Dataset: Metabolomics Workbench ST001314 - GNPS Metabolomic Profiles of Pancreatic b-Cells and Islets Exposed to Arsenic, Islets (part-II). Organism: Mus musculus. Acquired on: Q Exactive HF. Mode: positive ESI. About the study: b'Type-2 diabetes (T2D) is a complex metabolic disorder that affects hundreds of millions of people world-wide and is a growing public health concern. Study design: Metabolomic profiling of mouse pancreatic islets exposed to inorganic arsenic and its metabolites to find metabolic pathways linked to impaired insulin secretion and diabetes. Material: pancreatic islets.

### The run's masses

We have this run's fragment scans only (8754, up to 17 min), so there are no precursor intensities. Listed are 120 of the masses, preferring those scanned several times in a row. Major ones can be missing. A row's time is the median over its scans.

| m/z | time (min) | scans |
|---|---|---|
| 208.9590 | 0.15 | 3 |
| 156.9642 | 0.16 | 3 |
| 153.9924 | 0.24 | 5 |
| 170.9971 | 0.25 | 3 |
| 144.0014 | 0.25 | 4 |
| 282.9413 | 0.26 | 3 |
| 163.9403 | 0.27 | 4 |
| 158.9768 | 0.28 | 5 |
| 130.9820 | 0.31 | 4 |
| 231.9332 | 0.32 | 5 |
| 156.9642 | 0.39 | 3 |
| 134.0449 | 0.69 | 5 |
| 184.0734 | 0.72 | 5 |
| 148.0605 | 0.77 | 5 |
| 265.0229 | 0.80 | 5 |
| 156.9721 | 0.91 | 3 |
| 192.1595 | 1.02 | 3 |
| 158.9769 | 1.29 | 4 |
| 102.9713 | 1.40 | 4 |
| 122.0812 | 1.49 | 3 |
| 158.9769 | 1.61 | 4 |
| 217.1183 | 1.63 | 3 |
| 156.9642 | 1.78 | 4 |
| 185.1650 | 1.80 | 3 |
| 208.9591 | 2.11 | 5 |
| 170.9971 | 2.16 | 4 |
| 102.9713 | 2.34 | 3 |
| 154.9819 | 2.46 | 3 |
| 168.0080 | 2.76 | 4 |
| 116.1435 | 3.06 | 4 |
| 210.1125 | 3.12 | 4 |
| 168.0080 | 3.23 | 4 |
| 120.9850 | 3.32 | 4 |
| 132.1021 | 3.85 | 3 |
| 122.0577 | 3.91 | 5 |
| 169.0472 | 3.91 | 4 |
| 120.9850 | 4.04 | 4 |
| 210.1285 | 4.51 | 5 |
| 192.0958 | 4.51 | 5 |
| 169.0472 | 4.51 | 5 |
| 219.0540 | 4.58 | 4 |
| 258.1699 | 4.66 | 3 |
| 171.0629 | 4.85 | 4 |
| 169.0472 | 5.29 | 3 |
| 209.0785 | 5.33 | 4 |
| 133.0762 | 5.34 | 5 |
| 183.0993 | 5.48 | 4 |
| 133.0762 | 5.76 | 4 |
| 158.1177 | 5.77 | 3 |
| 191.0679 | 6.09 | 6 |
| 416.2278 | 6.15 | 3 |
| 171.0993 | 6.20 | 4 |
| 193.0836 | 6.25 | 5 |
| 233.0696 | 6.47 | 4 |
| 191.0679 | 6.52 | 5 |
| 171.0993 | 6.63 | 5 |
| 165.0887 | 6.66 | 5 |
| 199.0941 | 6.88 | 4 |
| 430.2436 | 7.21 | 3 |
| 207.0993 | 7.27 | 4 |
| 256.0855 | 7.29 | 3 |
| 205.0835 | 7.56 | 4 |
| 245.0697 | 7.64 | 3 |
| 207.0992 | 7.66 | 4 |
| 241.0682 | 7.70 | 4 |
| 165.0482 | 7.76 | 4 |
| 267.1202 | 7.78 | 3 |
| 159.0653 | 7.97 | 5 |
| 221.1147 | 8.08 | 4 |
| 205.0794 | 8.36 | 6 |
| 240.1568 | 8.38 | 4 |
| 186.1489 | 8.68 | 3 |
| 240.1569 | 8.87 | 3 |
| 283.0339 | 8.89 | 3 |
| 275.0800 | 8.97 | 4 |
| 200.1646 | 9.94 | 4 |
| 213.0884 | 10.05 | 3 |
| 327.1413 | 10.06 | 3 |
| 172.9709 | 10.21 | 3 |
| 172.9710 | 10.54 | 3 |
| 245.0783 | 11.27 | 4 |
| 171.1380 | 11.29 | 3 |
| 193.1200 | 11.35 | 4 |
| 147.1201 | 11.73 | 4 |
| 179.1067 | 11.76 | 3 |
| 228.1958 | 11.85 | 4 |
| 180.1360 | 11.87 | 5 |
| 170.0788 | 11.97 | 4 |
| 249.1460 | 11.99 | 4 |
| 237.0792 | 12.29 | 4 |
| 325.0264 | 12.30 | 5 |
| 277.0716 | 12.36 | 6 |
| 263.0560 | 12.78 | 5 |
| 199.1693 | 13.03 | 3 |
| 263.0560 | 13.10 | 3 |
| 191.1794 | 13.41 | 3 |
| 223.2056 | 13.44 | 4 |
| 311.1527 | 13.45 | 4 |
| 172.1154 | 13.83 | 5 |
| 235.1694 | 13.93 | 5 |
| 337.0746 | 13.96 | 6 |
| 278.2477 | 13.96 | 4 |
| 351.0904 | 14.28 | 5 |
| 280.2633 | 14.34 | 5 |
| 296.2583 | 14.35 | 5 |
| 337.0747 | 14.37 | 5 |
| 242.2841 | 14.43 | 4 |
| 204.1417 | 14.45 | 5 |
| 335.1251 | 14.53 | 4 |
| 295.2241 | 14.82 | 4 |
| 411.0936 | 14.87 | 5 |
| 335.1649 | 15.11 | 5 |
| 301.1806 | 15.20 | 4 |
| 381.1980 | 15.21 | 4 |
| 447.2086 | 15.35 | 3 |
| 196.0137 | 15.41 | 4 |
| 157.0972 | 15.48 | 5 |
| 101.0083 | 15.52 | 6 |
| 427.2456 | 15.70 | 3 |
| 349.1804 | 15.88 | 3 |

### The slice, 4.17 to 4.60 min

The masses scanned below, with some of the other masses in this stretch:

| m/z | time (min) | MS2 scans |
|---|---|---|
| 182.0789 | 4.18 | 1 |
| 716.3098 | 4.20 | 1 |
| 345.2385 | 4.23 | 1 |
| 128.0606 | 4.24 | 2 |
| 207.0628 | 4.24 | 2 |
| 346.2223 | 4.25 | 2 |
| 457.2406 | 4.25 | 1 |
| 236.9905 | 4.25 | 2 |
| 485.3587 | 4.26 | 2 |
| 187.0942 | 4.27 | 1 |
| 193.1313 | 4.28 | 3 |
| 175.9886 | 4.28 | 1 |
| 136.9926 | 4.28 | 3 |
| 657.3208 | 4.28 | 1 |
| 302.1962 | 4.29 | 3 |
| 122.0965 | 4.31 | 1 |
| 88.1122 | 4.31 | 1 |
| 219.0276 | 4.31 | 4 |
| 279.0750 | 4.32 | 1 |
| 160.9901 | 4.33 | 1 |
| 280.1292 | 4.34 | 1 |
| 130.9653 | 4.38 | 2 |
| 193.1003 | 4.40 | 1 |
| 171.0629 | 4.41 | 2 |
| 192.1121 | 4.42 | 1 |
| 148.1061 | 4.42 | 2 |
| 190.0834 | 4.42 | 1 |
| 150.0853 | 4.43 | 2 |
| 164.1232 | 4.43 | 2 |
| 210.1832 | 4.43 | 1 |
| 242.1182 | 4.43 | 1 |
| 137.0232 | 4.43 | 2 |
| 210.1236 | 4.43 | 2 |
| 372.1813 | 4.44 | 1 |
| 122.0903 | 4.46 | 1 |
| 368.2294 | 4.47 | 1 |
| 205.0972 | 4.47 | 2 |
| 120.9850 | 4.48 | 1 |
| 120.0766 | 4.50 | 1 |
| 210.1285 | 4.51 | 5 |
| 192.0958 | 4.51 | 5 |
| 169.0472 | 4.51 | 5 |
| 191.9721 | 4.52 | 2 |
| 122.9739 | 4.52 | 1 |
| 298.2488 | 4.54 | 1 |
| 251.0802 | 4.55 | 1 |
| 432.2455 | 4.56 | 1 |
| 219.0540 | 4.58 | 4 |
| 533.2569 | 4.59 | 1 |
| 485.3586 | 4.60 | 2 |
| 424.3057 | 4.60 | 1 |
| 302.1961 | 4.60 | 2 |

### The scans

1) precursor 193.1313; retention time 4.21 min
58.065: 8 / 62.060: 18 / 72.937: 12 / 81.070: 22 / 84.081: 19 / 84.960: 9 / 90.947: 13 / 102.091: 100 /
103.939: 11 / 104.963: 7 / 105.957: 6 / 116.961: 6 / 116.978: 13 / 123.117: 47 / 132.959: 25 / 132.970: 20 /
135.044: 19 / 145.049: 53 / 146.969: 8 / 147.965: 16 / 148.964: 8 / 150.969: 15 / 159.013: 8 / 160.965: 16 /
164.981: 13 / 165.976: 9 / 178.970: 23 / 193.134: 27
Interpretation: Reads as inorganic or metal-containing ion. A better scan would help confirm this.

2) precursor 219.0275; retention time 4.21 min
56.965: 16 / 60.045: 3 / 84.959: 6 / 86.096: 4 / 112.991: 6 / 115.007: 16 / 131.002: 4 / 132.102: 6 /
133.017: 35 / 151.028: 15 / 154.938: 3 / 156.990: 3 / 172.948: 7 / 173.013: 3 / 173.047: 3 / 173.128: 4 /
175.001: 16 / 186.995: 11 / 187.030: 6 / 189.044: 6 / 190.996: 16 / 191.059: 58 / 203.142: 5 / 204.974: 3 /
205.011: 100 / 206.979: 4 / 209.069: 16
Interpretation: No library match. Formula: undetermined. Losses from the precursor: C2H4 to 190.996.

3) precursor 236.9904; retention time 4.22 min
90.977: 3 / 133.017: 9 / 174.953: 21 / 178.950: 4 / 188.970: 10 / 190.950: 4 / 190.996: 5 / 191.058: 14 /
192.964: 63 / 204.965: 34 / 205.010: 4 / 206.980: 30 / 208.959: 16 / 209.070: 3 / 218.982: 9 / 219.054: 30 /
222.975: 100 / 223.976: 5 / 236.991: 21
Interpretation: Reads as inorganic or metal-containing ion.

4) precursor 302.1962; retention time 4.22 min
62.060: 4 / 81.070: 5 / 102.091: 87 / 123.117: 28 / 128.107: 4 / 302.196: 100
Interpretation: [M+H]+ of C15H27NO5; best candidate, uncertain: CC1(C)CC(OC(=O)CCC(=O)O)CC(C)(C)N1CCO.
Candidates for C15H27NO5 [M+H]+, with the chance of each:
CC1(C)CC(OC(=O)CCC(=O)O)CC(C)(C)N1CCO: 66%
CC1(C)CC(O)CC(C)(C)N1CCOC(=O)CCC(=O)O: 5%
CCON1C(C)(C)CC(OC(=O)CCC(=O)O)CC1(C)C: 4%
CC(O)N1C(C)(C)CC(OC(=O)CCC(=O)O)CC1(C)C: 3%
other: 22%
Fragment ions:
302.196 precursor
128.107 C7H14NO+
123.117 C9H15+
102.091 C5H12NO+
81.070 C6H9+
62.060 C2H8NO+

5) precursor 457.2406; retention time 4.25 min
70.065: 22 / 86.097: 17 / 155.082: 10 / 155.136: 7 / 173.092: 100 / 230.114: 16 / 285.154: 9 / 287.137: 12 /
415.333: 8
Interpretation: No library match. Formula: undetermined.

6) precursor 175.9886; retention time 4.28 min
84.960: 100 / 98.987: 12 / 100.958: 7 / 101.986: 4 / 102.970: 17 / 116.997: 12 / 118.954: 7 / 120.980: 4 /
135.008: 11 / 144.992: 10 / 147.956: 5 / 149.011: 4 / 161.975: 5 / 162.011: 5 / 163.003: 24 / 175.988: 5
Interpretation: Reads as inorganic or metal-containing ion.

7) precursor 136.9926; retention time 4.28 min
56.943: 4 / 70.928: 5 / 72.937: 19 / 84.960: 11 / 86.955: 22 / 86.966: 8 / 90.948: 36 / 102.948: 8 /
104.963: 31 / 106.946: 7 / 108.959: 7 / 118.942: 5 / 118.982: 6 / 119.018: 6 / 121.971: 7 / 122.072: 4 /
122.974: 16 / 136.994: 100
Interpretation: Reads as inorganic or metal-containing ion.

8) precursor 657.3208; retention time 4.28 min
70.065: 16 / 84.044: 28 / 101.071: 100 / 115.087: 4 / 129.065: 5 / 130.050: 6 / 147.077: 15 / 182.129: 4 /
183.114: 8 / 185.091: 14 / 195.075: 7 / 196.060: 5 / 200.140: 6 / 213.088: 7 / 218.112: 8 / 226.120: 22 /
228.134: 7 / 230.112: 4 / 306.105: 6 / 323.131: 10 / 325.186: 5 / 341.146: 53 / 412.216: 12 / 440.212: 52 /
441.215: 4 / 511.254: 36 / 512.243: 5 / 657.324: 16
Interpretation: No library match. Formula: undetermined.

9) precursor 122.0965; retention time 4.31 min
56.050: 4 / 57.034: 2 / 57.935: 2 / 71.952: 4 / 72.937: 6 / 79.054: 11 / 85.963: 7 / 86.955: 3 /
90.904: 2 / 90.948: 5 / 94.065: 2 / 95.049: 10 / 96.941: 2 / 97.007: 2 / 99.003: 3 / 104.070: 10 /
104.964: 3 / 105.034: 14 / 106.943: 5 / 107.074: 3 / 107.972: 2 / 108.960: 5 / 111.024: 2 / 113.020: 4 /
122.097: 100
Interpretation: Tentative composition C8H12N+. The call may need more than this one scan.

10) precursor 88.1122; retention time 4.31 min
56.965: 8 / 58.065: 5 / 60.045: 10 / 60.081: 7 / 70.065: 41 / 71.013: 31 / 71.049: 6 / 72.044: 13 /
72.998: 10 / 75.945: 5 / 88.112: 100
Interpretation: C5H14N+; most likely C5H13N as [M+H]+. No structure assigned.

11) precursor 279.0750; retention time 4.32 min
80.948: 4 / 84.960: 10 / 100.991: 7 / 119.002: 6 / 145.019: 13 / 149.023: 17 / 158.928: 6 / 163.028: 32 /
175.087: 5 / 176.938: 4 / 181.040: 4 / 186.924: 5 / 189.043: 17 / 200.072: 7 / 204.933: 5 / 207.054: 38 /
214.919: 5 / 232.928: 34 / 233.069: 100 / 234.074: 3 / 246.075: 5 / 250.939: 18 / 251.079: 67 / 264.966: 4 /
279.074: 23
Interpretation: Reads as metal adduct ion.

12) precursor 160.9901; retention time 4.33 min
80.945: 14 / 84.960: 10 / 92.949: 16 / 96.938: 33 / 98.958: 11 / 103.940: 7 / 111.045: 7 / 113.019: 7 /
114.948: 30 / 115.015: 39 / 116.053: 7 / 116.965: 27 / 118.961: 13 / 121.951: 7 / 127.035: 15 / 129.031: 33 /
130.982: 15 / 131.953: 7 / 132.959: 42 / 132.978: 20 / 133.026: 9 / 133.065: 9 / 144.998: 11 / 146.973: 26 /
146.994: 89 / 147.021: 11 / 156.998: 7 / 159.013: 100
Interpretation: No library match. Formula: undetermined. Losses from the precursor: C2H4 to 132.959, C2H6O to 114.948.

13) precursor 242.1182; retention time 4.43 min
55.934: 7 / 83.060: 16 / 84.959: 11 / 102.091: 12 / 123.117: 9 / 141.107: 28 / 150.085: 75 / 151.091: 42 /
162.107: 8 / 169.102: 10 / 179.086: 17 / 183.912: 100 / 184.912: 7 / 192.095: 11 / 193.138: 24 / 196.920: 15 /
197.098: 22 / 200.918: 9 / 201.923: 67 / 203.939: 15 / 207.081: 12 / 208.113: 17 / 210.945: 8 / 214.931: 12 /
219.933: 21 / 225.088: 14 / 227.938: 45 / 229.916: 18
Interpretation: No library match. Formula: undetermined. Losses from the precursor: H2O + NH3 to 207.081.

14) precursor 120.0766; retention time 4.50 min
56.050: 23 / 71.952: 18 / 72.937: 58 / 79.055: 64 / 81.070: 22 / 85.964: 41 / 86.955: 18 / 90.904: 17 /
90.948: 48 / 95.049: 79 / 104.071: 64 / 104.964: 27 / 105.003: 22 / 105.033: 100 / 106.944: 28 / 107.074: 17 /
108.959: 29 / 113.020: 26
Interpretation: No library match. Formula: undetermined.

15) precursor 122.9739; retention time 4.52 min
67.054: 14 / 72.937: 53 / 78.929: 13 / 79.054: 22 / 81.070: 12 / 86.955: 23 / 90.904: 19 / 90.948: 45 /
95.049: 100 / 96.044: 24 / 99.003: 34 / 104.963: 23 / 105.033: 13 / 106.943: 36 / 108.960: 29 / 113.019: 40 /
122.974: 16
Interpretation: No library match. Formula: undetermined. Losses from the precursor: H2O to 104.963, CH4O to 90.948.

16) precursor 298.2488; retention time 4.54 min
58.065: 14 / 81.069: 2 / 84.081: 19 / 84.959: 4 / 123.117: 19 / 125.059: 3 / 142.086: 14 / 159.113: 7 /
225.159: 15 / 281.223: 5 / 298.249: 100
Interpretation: C16H32N3O2+; most likely C16H31N3O2 as [M+H]+. No structure assigned.
Candidates for C16H31N3O2 [M+H]+, with the chance of each:
CC1(C)CC(NC(=O)CCCCCC(N)=O)CC(C)(C)N1 (in silico): 16%
other: 84%
Fragment ions:
298.249 precursor
225.159 C12H21N2O2+ (loss of C4H11N)
159.113 C7H15N2O2+
142.086 C7H12NO2+
125.059 C7H9O2+
123.117 C9H15+
84.081 C5H10N+
81.069 C6H9+
58.065 C3H8N+

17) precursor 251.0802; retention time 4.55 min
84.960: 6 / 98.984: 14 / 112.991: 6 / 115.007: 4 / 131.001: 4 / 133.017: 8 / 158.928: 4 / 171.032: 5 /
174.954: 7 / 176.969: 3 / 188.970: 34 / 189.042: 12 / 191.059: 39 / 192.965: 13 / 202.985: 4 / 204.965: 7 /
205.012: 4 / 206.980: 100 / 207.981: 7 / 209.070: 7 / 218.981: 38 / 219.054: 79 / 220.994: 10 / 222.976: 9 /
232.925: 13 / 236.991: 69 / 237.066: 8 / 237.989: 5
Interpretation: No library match. Formula: undetermined. Losses from the precursor: CH4O to 219.054, C2H4O2 to 191.059.

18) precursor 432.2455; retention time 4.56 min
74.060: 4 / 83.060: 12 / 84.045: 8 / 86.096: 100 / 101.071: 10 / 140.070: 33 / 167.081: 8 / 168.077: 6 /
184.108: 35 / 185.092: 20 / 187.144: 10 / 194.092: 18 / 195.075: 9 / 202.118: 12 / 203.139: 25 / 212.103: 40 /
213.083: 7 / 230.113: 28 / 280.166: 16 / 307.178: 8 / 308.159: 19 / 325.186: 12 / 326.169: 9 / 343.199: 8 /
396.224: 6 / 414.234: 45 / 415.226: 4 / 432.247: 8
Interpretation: C18H34N5O7+; most likely C18H33N5O7 as [M+H]+. No structure assigned.
Candidates for C18H33N5O7 [M+H]+, with the chance of each:
CC(C)CC(NC(=O)C(NC(=O)C(N)CCC(N)=O)C(C)O)C(=O)NC(C)C(=O)O (in silico): 13%
other: 87%
Fragment ions:
432.247 precursor
414.234 C18H32N5O6+ (loss of H2O)
396.224 C18H30N5O5+ (loss of 2 H2O)
325.186 C15H25N4O4+
308.159 C15H22N3O4+
230.113 C9H16N3O4+
213.083 C4H13N4O6+
212.103 C9H14N3O3+
203.139 C9H19N2O3+
202.118 C8H16N3O3+
194.092 C9H12N3O2+
187.144 C9H19N2O2+
185.092 C8H13N2O3+
184.108 C8H14N3O2+
168.077 C7H10N3O2+
167.081 C8H11N2O2+
140.070 C7H10NO2+
101.071 C4H9N2O+
86.096 C5H12N+
84.045 C4H6NO+
83.060 C4H7N2+

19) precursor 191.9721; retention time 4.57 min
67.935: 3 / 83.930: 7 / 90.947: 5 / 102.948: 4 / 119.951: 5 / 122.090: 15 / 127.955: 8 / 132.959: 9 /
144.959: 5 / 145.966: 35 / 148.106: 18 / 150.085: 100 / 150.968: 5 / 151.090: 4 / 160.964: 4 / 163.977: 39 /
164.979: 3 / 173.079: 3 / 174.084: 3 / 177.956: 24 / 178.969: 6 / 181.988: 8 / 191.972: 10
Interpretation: Reads as inorganic or metal-containing ion.

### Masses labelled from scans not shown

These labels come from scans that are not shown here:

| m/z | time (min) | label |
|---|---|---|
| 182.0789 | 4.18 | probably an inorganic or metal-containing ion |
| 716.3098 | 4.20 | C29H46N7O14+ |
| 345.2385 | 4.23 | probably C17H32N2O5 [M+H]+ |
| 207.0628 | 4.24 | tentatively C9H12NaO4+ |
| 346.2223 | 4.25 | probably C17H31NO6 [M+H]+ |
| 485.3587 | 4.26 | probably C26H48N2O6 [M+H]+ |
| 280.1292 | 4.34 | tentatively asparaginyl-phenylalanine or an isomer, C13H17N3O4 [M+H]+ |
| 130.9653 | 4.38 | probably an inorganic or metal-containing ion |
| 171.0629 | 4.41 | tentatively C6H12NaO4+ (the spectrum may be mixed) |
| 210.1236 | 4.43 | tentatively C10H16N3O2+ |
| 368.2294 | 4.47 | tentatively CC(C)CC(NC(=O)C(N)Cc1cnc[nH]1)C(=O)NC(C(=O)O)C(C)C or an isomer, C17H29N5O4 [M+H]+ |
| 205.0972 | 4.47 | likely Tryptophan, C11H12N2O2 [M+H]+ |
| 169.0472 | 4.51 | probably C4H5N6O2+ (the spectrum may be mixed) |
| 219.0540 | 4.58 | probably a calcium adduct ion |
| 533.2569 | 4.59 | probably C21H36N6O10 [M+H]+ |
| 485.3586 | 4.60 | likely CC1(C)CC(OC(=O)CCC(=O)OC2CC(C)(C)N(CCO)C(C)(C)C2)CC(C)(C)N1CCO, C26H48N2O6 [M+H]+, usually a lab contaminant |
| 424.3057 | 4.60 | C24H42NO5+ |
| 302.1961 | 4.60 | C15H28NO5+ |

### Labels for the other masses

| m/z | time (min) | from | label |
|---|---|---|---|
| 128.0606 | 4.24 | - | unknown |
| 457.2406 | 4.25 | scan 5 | unknown |
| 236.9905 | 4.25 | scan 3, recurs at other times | probably an inorganic or metal-containing ion (perhaps background, or a peak's tail) |
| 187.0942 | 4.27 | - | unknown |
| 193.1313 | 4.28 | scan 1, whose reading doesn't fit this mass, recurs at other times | unknown (perhaps background, or a peak's tail) |
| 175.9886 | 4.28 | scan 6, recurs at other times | probably an inorganic or metal-containing ion (perhaps background, or a peak's tail) |
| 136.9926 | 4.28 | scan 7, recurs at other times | probably an inorganic or metal-containing ion (perhaps background, or a peak's tail) |
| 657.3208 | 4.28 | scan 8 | unknown |
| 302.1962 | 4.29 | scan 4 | tentatively CC1(C)CC(OC(=O)CCC(=O)O)CC(C)(C)N1CCO, C15H27NO5 [M+H]+, usually a lab contaminant |
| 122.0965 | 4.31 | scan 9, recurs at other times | tentatively C8H12N+ (perhaps background, or a peak's tail) |
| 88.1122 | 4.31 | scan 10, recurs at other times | probably C5H13N [M+H]+ (perhaps background, or a peak's tail) |
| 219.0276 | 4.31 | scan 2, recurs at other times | unknown (perhaps background, or a peak's tail) |
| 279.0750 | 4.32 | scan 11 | probably a metal adduct ion |
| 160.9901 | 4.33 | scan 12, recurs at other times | unknown (perhaps background, or a peak's tail) |
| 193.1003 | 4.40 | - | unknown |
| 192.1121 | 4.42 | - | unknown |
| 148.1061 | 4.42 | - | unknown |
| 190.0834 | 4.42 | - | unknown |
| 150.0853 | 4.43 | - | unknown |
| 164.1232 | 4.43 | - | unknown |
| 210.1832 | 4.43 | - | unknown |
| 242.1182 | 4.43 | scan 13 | unknown |
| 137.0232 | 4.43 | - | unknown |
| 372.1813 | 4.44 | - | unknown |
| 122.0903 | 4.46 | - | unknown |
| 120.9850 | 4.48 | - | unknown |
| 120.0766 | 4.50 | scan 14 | unknown |
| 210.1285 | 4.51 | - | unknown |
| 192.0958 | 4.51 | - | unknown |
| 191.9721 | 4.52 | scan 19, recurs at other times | probably an inorganic or metal-containing ion (perhaps background, or a peak's tail) |
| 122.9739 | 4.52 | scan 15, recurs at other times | unknown (perhaps background, or a peak's tail) |
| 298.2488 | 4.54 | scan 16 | probably C16H31N3O2 [M+H]+ |
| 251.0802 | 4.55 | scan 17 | unknown |
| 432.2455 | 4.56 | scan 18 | probably C18H33N5O7 [M+H]+ |